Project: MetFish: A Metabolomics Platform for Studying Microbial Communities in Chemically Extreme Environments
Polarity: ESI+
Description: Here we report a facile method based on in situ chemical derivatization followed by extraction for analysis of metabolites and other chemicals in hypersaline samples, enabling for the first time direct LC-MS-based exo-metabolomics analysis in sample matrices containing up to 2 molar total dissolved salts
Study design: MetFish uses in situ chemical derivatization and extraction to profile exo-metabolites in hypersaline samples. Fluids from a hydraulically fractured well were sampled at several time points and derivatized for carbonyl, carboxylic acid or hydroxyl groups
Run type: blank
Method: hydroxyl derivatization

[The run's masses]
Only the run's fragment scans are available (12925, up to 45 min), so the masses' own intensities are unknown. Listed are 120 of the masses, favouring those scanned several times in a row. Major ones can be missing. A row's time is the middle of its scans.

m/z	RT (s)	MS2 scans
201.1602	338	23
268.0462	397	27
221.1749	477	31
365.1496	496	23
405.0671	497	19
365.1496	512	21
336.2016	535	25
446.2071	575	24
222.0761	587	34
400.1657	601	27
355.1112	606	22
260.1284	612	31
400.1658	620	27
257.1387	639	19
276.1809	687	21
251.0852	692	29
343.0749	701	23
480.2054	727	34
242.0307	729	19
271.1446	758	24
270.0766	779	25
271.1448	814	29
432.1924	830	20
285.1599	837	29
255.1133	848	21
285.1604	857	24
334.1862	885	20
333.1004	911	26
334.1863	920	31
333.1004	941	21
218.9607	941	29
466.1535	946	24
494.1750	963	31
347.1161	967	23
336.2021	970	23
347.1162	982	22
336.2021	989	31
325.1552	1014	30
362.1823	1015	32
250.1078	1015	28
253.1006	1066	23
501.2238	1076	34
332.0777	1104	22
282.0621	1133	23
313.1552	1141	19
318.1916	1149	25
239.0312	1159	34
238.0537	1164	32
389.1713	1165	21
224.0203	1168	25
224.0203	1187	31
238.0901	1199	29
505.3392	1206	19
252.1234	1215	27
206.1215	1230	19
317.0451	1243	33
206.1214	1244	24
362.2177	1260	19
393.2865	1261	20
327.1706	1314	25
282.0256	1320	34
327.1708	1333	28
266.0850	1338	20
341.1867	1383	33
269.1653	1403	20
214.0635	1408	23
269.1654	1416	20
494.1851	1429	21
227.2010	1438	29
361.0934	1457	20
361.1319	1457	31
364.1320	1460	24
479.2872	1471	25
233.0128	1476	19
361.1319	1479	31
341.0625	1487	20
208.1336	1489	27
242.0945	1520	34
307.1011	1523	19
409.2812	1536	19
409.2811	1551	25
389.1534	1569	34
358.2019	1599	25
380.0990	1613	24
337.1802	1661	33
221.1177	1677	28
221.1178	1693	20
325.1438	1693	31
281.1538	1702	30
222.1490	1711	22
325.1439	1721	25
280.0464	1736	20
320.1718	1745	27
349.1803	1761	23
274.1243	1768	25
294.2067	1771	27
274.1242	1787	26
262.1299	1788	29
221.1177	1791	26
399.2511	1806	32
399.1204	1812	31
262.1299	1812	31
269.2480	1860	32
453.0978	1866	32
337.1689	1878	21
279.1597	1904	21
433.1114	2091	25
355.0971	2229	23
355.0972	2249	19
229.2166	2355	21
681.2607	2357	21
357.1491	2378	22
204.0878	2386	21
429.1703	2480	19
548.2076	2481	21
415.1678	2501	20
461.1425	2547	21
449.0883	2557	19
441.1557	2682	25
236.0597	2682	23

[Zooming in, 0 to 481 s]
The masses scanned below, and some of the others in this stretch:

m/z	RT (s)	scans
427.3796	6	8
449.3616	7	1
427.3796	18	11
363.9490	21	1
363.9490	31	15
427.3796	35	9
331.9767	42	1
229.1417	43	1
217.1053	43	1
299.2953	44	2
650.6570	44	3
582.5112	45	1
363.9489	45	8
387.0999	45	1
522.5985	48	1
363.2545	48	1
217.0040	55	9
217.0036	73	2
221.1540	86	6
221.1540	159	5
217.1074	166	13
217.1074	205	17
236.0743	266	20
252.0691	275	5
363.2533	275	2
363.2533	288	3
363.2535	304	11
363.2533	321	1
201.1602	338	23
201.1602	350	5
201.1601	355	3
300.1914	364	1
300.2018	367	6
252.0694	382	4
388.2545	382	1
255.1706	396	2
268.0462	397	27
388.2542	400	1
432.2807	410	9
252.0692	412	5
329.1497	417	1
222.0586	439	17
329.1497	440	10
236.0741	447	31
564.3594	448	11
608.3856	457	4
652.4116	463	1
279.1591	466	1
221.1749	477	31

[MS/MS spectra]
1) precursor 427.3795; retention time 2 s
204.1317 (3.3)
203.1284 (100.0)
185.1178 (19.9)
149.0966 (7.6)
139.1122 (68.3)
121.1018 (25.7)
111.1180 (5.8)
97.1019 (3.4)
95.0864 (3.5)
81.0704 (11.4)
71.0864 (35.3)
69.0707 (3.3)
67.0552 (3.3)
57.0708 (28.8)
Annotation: Ion C26H51O4+, likely [M+H]+ of C26H50O4; structure open.
Peak assignments:
57.0708 C4H9+
71.0864 C5H11+
81.0704 C6H9+
111.1180 C8H15+
121.1018 C9H13+
139.1122 C9H15O+
149.0966 C10H13O+
185.1178 C10H17O3+
203.1284 C10H19O4+
Candidates for C26H50O4 [M+H]+, with the chance of each:
bis (2ethylhexyl) sebacate, CCCCC(CC)COC(=O)CCCCCCCCC(=O)OCC(CC)CCCC (0.11)
Dioctyl sebacate, CCCCCCCCOC(=O)CCCCCCCCC(=O)OCCCCCCCC (0.08)
not listed (0.81)

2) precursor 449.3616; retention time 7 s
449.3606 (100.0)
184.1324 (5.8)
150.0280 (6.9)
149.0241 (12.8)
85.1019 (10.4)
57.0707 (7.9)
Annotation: Appears at about the same time as scan 1, and the two masses fit one molecule, C26H50O4, as [M+H]+ there and [M+Na]+ here. That would make the ion C26H50NaO4+.

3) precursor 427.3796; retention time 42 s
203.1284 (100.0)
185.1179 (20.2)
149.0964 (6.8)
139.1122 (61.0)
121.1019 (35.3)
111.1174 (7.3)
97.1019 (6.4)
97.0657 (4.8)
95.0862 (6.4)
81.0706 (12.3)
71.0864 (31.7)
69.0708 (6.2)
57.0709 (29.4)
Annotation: Ion C26H51O4+, likely [M+H]+ of C26H50O4; structure open. Class: Fatty Acyls.
Peak assignments:
57.0709 C4H9+
69.0708 C5H9+
71.0864 C5H11+
81.0706 C6H9+
95.0862 C7H11+
97.0657 C6H9O+
97.1019 C7H13+
111.1174 C8H15+
121.1019 C9H13+
139.1122 C9H15O+
149.0964 C10H13O+
185.1179 C10H17O3+
203.1284 C10H19O4+
Candidates for C26H50O4 [M+H]+, with the chance of each:
bis (2ethylhexyl) sebacate, CCCCC(CC)COC(=O)CCCCCCCCC(=O)OCC(CC)CCCC (0.11)
Dioctyl sebacate, CCCCCCCCOC(=O)CCCCCCCCC(=O)OCCCCCCCC (0.08)
not listed (0.81)

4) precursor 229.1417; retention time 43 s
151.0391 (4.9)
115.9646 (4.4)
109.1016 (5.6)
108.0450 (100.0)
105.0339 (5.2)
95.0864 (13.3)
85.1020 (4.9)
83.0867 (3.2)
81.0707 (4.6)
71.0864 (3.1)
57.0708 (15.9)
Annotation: Ion formula probably C10H22NaO4+. A better scan would help confirm this. Some main peaks are unassigned, so the spectrum may be mixed.

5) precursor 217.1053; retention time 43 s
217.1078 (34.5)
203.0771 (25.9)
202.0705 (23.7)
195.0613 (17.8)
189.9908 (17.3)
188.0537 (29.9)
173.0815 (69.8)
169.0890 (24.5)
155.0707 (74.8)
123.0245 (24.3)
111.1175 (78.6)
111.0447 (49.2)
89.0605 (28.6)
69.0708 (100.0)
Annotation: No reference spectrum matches. Tentative formulas, best first: C8H18NaO5+, score 0.13. By mass alone: 89.0605 C4H9O2+. Often a marker: 89.0605 (polyethylene glycol unit); isomers are possible.

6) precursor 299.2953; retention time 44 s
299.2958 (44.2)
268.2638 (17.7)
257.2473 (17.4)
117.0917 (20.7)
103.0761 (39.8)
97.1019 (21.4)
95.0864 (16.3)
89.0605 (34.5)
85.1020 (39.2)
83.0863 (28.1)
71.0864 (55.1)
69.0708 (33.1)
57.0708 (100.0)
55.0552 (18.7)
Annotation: Ion C19H39O2+, likely [M+H]+ of C19H38O2; structure open.
Peak assignments:
55.0552 C4H7+
57.0708 C4H9+
69.0708 C5H9+
71.0864 C5H11+
83.0863 C6H11+
85.1020 C6H13+
95.0864 C7H11+
97.1019 C7H13+
103.0761 C5H11O2+
117.0917 C6H13O2+
299.2958 C19H39O2+ precursor

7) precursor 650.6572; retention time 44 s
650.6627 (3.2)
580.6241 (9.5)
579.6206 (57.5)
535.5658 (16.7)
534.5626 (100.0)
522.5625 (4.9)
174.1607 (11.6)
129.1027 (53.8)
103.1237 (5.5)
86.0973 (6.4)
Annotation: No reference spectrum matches. Tentative formulas, best first: C41H84N3O2+, score 0.47. By mass alone: 174.1607 C8H20N3O+, 103.1237 C5H15N2+, 86.0973 C5H12N+.

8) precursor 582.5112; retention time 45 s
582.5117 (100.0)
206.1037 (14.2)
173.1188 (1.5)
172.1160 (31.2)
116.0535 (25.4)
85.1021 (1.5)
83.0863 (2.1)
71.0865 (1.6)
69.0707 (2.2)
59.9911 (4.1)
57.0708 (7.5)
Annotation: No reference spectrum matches. Formula: undetermined. By mass alone: 83.0863 C6H11+, 71.0865 C5H11+, 69.0707 C5H9+, 57.0708 C4H9+.

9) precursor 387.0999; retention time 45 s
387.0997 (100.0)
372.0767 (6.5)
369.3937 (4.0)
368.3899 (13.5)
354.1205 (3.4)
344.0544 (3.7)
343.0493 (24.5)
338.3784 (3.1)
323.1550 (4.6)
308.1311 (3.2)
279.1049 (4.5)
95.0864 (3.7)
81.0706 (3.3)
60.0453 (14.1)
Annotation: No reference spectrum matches. Formula: undetermined. By mass alone: 95.0864 C7H11+, 81.0706 C6H9+, 60.0453 C2H6NO+.

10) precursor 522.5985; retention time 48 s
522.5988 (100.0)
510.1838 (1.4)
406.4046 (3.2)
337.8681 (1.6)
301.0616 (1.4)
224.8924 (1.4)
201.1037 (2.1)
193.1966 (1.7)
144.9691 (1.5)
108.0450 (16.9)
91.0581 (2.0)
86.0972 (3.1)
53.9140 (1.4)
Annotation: Ion formula probably C36H76N+.

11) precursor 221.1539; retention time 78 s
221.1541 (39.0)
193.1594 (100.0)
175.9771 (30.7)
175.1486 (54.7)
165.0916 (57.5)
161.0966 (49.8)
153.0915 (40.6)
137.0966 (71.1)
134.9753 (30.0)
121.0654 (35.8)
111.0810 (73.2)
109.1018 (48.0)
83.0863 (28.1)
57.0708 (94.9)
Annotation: Composition C14H21O2+; not identified further.
Peak assignments:
57.0708 C4H9+
83.0863 C6H11+
109.1018 C8H13+
111.0810 C7H11O+
121.0654 C8H9O+
137.0966 C9H13O+
153.0915 C9H13O2+
161.0966 C11H13O+
165.0916 C10H13O2+
175.1486 C13H19+
193.1594 C13H21O+
221.1541 C14H21O2+ precursor

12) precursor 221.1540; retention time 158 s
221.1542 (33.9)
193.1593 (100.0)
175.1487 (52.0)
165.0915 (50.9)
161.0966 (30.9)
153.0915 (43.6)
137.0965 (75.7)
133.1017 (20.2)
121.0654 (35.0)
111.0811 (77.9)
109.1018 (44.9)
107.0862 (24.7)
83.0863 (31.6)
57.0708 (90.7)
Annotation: Composition C14H21O2+; not identified further.
Peak assignments:
57.0708 C4H9+
83.0863 C6H11+
107.0862 C8H11+
109.1018 C8H13+
111.0811 C7H11O+
121.0654 C8H9O+
133.1017 C10H13+
137.0965 C9H13O+
153.0915 C9H13O2+
161.0966 C11H13O+
165.0915 C10H13O2+
175.1487 C13H19+
193.1593 C13H21O+
221.1542 C14H21O2+ precursor

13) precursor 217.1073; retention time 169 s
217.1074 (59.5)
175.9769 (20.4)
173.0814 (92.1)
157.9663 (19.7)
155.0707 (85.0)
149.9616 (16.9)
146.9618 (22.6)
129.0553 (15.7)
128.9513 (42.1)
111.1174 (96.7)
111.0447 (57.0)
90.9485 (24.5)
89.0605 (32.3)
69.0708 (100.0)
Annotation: Ion C10H17O5+, likely [M+H]+ of C10H16O5; structure open.
Peak assignments:
69.0708 C5H9+
89.0605 C4H9O2+
111.0447 C6H7O2+
111.1174 C8H15+
129.0553 C6H9O3+
155.0707 C8H11O3+
173.0814 C8H13O4+
217.1074 C10H17O5+ precursor

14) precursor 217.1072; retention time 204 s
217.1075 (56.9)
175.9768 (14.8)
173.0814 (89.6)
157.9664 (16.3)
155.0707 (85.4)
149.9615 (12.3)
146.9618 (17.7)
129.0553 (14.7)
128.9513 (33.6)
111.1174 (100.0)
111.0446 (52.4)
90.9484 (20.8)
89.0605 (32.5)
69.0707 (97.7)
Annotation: Ion C10H17O5+, likely [M+H]+ of C10H16O5; structure open.
Peak assignments:
69.0707 C5H9+
89.0605 C4H9O2+
111.0446 C6H7O2+
111.1174 C8H15+
129.0553 C6H9O3+
155.0707 C8H11O3+
173.0814 C8H13O4+
217.1075 C10H17O5+ precursor

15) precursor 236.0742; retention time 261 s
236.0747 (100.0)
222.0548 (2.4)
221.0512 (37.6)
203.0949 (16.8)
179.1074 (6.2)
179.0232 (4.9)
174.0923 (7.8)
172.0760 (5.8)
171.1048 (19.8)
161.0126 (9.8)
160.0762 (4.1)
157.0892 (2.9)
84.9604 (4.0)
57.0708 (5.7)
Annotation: Tentatively 5-(dimethylamino)naphthalene-1-sulfinic acid, CN(C)c1cccc2c(S(=O)O)cccc12 (C12H13NO2S, [M+H]+).
Peak assignments:
57.0708 C4H9+
160.0762 C10H10NO+
171.1048 C12H13N+•
172.0760 C11H10NO+
174.0923 C11H12NO+
203.0949 C12H13NO2+•
221.0512 C11H11NO2S+•
236.0747 C12H14NO2S+ precursor
Candidates for C12H13NO2S [M+H]+, with the chance of each:
5-(dimethylamino)naphthalene-1-sulfinic acid, CN(C)c1cccc2c(S(=O)O)cccc12 (0.63)
not listed (0.37)

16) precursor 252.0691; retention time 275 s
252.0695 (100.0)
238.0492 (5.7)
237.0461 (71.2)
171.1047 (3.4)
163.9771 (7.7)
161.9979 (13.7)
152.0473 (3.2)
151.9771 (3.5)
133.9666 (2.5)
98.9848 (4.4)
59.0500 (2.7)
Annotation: Ion C12H14NO3S+, likely [M+H]+ of C12H13NO3S; structure open.
Peak assignments:
237.0461 C11H11NO3S+•
252.0695 C12H14NO3S+ precursor
Candidates for C12H13NO3S [M+H]+, with the chance of each:
Dansyl acid, CN(C)c1cccc2c(S(=O)(=O)O)cccc12 (0.50)
5-(dimethylamino)-2-naphthalenesulfonic acid, CN(C)c1cccc2cc(S(=O)(=O)O)ccc12 (0.04)
not listed (0.46)

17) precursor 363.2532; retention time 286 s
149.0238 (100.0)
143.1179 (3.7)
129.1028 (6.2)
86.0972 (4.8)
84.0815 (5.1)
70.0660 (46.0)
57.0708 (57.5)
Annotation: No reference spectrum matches. Formula: undetermined. By mass alone: 84.0815 C5H10N+, 70.0660 C4H8N+, 57.0708 C4H9+. Often a marker: 70.0660 (proline immonium); isomers are possible.

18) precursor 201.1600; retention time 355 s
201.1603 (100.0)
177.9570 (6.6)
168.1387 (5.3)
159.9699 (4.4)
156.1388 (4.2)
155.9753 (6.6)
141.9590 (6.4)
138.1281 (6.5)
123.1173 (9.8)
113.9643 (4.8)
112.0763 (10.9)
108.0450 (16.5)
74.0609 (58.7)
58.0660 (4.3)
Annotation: Composition C10H21N2O2+; not identified further.
Peak assignments:
58.0660 C3H8N+
74.0609 C3H8NO+
108.0450 C6H6NO+
112.0763 C6H10NO+
123.1173 C9H15+
138.1281 C9H16N+
156.1388 C9H18NO+
201.1603 C10H21N2O2+ precursor
Candidates for C10H20N2O2 [M+H]+, with the chance of each:
N-(1-hydroxy-2,2,6,6-tetramethylpiperidin-4-yl)formamide, CC1(C)CC(NC=O)CC(C)(C)N1O (0.20)
not listed (0.80)

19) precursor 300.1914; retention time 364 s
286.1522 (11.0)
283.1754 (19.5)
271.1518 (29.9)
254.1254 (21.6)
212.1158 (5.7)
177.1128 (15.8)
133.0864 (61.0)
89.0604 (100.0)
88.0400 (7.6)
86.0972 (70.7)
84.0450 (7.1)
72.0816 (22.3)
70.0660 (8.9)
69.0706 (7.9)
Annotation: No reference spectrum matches. Formula: undetermined. By mass alone: 89.0604 C4H9O2+, 88.0400 C3H6NO2+, 86.0972 C5H12N+, 84.0450 C4H6NO+, 72.0816 C4H10N+, 70.0660 C4H8N+, 69.0706 C5H9+. Often a marker: 89.0604 (polyethylene glycol unit), 86.0972 (leucine or isoleucine immonium); isomers are possible.

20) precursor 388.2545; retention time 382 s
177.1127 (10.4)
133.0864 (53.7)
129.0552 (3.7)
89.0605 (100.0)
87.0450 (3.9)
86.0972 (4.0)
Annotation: C16H34O9, seen as [M+NH4]+; assigned to Octaethylene glycol, OCCOCCOCCOCCOCCOCCOCCOCCO.
Peak assignments:
89.0605 C4H9O2+
133.0864 C6H13O3+
177.1127 C8H17O4+
Candidates for C16H34O9 [M+NH4]+, with the chance of each:
Octaethylene glycol, OCCOCCOCCOCCOCCOCCOCCOCCO (0.90)
not listed (0.10)

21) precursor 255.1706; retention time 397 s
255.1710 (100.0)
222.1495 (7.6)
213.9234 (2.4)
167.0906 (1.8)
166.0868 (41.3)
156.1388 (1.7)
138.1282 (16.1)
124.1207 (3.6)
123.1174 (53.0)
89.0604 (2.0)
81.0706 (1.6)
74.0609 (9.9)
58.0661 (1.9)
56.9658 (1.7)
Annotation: Ion C13H23N2O3+, likely [M+H]+ of C13H22N2O3; structure open. Class: Piperidines.
Peak assignments:
74.0609 C3H8NO+
123.1174 C9H15+
138.1282 C9H16N+
166.0868 C9H12NO2+
255.1710 C13H23N2O3+ precursor
Candidates for C13H22N2O3 [M+H]+, with the chance of each:
CC1(C)CC(N2C(=O)CCC2=O)CC(C)(C)N1O (0.50)
CC1(C)CC(NC(=O)C=CC=O)CC(C)(C)N1O (0.04)
not listed (0.46)

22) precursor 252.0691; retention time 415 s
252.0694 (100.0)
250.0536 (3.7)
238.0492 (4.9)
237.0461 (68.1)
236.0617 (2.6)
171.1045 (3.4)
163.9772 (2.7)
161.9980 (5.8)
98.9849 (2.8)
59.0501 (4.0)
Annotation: Ion C12H14NO3S+, likely [M+H]+ of C12H13NO3S; structure open. Class: Naphthalenes.
Peak assignments:
59.0501 C3H7O+
237.0461 C11H11NO3S+•
252.0694 C12H14NO3S+ precursor
Candidates for C12H13NO3S [M+H]+, with the chance of each:
Dansyl acid, CN(C)c1cccc2c(S(=O)(=O)O)cccc12 (0.32)
5-(dimethylamino)-2-naphthalenesulfonic acid, CN(C)c1cccc2cc(S(=O)(=O)O)ccc12 (0.03)
not listed (0.65)

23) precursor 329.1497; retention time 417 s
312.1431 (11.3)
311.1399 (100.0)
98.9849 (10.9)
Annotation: Ion formula probably C18H21N2O4+.
Peak assignments:
311.1399 C18H19N2O3+

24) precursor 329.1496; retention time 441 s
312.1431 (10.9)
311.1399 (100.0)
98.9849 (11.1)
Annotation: Ion formula probably C18H21N2O4+.
Peak assignments:
311.1399 C18H19N2O3+

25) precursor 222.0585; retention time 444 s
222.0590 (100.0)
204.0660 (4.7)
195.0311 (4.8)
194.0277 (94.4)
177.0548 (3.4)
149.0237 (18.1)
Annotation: Ion formula probably C11H12NO2S+.
Peak assignments:
194.0277 C9H8NO2S+
222.0590 C11H12NO2S+ precursor

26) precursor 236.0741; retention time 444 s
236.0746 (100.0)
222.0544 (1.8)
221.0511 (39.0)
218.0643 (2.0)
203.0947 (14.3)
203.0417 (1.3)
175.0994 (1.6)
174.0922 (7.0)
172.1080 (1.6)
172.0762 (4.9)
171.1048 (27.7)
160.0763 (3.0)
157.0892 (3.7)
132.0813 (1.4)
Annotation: Tentatively 5-(dimethylamino)naphthalene-1-sulfinic acid, CN(C)c1cccc2c(S(=O)O)cccc12 (C12H13NO2S, [M+H]+).
Peak assignments:
160.0763 C10H10NO+
171.1048 C12H13N+•
172.0762 C11H10NO+
174.0922 C11H12NO+
203.0947 C12H13NO2+•
218.0643 C12H12NOS+
221.0511 C11H11NO2S+•
236.0746 C12H14NO2S+ precursor
Candidates for C12H13NO2S [M+H]+, with the chance of each:
5-(dimethylamino)naphthalene-1-sulfinic acid, CN(C)c1cccc2c(S(=O)O)cccc12 (0.54)
not listed (0.46)

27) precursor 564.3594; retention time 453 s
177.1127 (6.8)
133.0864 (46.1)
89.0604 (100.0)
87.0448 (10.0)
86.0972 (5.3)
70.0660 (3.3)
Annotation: Composition C24H54NO13+; not identified further. Class: Organooxygen compounds.
Peak assignments:
87.0448 C4H7O2+
89.0604 C4H9O2+
133.0864 C6H13O3+
177.1127 C8H17O4+

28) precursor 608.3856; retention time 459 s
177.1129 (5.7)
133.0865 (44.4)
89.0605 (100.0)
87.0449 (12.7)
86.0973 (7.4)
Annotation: Composition C26H58NO14+; not identified further.
Peak assignments:
87.0449 C4H7O2+
89.0605 C4H9O2+
133.0865 C6H13O3+
177.1129 C8H17O4+

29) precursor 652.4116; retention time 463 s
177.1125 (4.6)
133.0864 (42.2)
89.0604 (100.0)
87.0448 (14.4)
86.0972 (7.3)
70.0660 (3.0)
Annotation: [M+NH4]+ of C28H58O15, probably HO-PEG14-OH, OCCOCCOCCOCCOCCOCCOCCOCCOCCOCCOCCOCCOCCOCCO. Class: Organooxygen compounds.
Peak assignments:
87.0448 C4H7O2+
89.0604 C4H9O2+
133.0864 C6H13O3+
177.1125 C8H17O4+
Candidates for C28H58O15 [M+NH4]+, with the chance of each:
HO-PEG14-OH, OCCOCCOCCOCCOCCOCCOCCOCCOCCOCCOCCOCCOCCOCCO (0.85)
not listed (0.15)

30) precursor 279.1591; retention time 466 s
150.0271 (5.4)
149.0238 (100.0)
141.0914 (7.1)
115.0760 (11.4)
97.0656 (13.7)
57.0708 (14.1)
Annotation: Ion C16H23O4+, likely [M+H]+ of C16H22O4; structure open. Class: Benzene and substituted derivatives.
Peak assignments:
57.0708 C4H9+
97.0656 C6H9O+
115.0760 C6H11O2+
141.0914 C8H13O2+
149.0238 C8H5O3+

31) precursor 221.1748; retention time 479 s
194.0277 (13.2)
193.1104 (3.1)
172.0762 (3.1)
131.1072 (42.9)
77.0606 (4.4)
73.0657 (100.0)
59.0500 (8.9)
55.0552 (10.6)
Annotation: Ion C11H25O4+, likely [M+H]+ of C11H24O4; structure open.
Peak assignments:
55.0552 C4H7+
59.0500 C3H7O+
73.0657 C4H9O+
77.0606 C3H9O2+
131.1072 C7H15O2+
Candidates for C11H24O4 [M+H]+, with the chance of each:
CCOC(C)OCC(C)OC(C)OCC (0.11)
OCCCCOCCCCOCCCO (in silico) (0.05)
not listed (0.84)

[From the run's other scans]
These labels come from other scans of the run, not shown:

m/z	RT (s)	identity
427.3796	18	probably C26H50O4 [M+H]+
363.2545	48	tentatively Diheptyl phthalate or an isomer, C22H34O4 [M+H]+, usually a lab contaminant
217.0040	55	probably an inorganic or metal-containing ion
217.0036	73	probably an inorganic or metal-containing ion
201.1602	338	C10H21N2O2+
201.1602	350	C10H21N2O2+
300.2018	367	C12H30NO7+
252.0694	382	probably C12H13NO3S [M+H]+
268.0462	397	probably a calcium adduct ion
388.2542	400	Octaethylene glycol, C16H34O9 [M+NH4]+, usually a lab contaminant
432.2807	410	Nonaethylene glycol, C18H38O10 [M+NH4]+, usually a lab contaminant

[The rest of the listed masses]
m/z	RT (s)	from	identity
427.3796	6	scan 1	probably C26H50O4 [M+H]+
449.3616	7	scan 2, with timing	probably [M+Na]+ of the molecule that gives 427.3796 (C26H50O4)
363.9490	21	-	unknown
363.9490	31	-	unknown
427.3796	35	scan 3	probably C26H50O4 [M+H]+
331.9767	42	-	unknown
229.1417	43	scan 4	tentatively C10H22NaO4+ (the spectrum may be mixed)
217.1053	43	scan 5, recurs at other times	unknown (perhaps background, or a peak's tail)
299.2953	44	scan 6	probably C19H38O2 [M+H]+
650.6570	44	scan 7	unknown
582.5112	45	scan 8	unknown
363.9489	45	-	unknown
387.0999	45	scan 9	unknown
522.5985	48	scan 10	tentatively C36H76N+
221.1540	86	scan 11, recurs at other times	C14H21O2+ (perhaps background, or a peak's tail)
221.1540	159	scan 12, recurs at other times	C14H21O2+ (perhaps background, or a peak's tail)
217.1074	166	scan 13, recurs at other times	probably C10H16O5 [M+H]+ (perhaps background, or a peak's tail)
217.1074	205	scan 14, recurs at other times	probably C10H16O5 [M+H]+ (perhaps background, or a peak's tail)
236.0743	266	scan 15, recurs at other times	tentatively 5-(dimethylamino)naphthalene-1-sulfinic acid, C12H13NO2S [M+H]+ (perhaps background, or a peak's tail)
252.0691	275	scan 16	probably C12H13NO3S [M+H]+
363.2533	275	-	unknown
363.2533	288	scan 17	unknown
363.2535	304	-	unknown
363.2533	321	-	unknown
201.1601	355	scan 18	C10H21N2O2+
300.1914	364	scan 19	unknown
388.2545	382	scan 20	Octaethylene glycol, C16H34O9 [M+NH4]+, usually a lab contaminant
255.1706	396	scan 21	probably C13H22N2O3 [M+H]+
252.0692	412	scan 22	probably C12H13NO3S [M+H]+
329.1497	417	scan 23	tentatively C18H21N2O4+
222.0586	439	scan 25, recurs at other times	tentatively C11H12NO2S+ (perhaps background, or a peak's tail)
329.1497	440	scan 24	tentatively C18H21N2O4+
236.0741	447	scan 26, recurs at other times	tentatively 5-(dimethylamino)naphthalene-1-sulfinic acid, C12H13NO2S [M+H]+ (perhaps background, or a peak's tail)
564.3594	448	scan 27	C24H54NO13+
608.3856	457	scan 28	C26H58NO14+
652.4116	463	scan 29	likely HO-PEG14-OH, C28H58O15 [M+NH4]+, usually a lab contaminant
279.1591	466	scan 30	probably C16H22O4 [M+H]+
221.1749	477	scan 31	probably C11H24O4 [M+H]+

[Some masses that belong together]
- At 6 s, 2 masses probably come from one molecule, C26H50O4: 427.3796 [M+H]+ and 449.3616 [M+Na]+.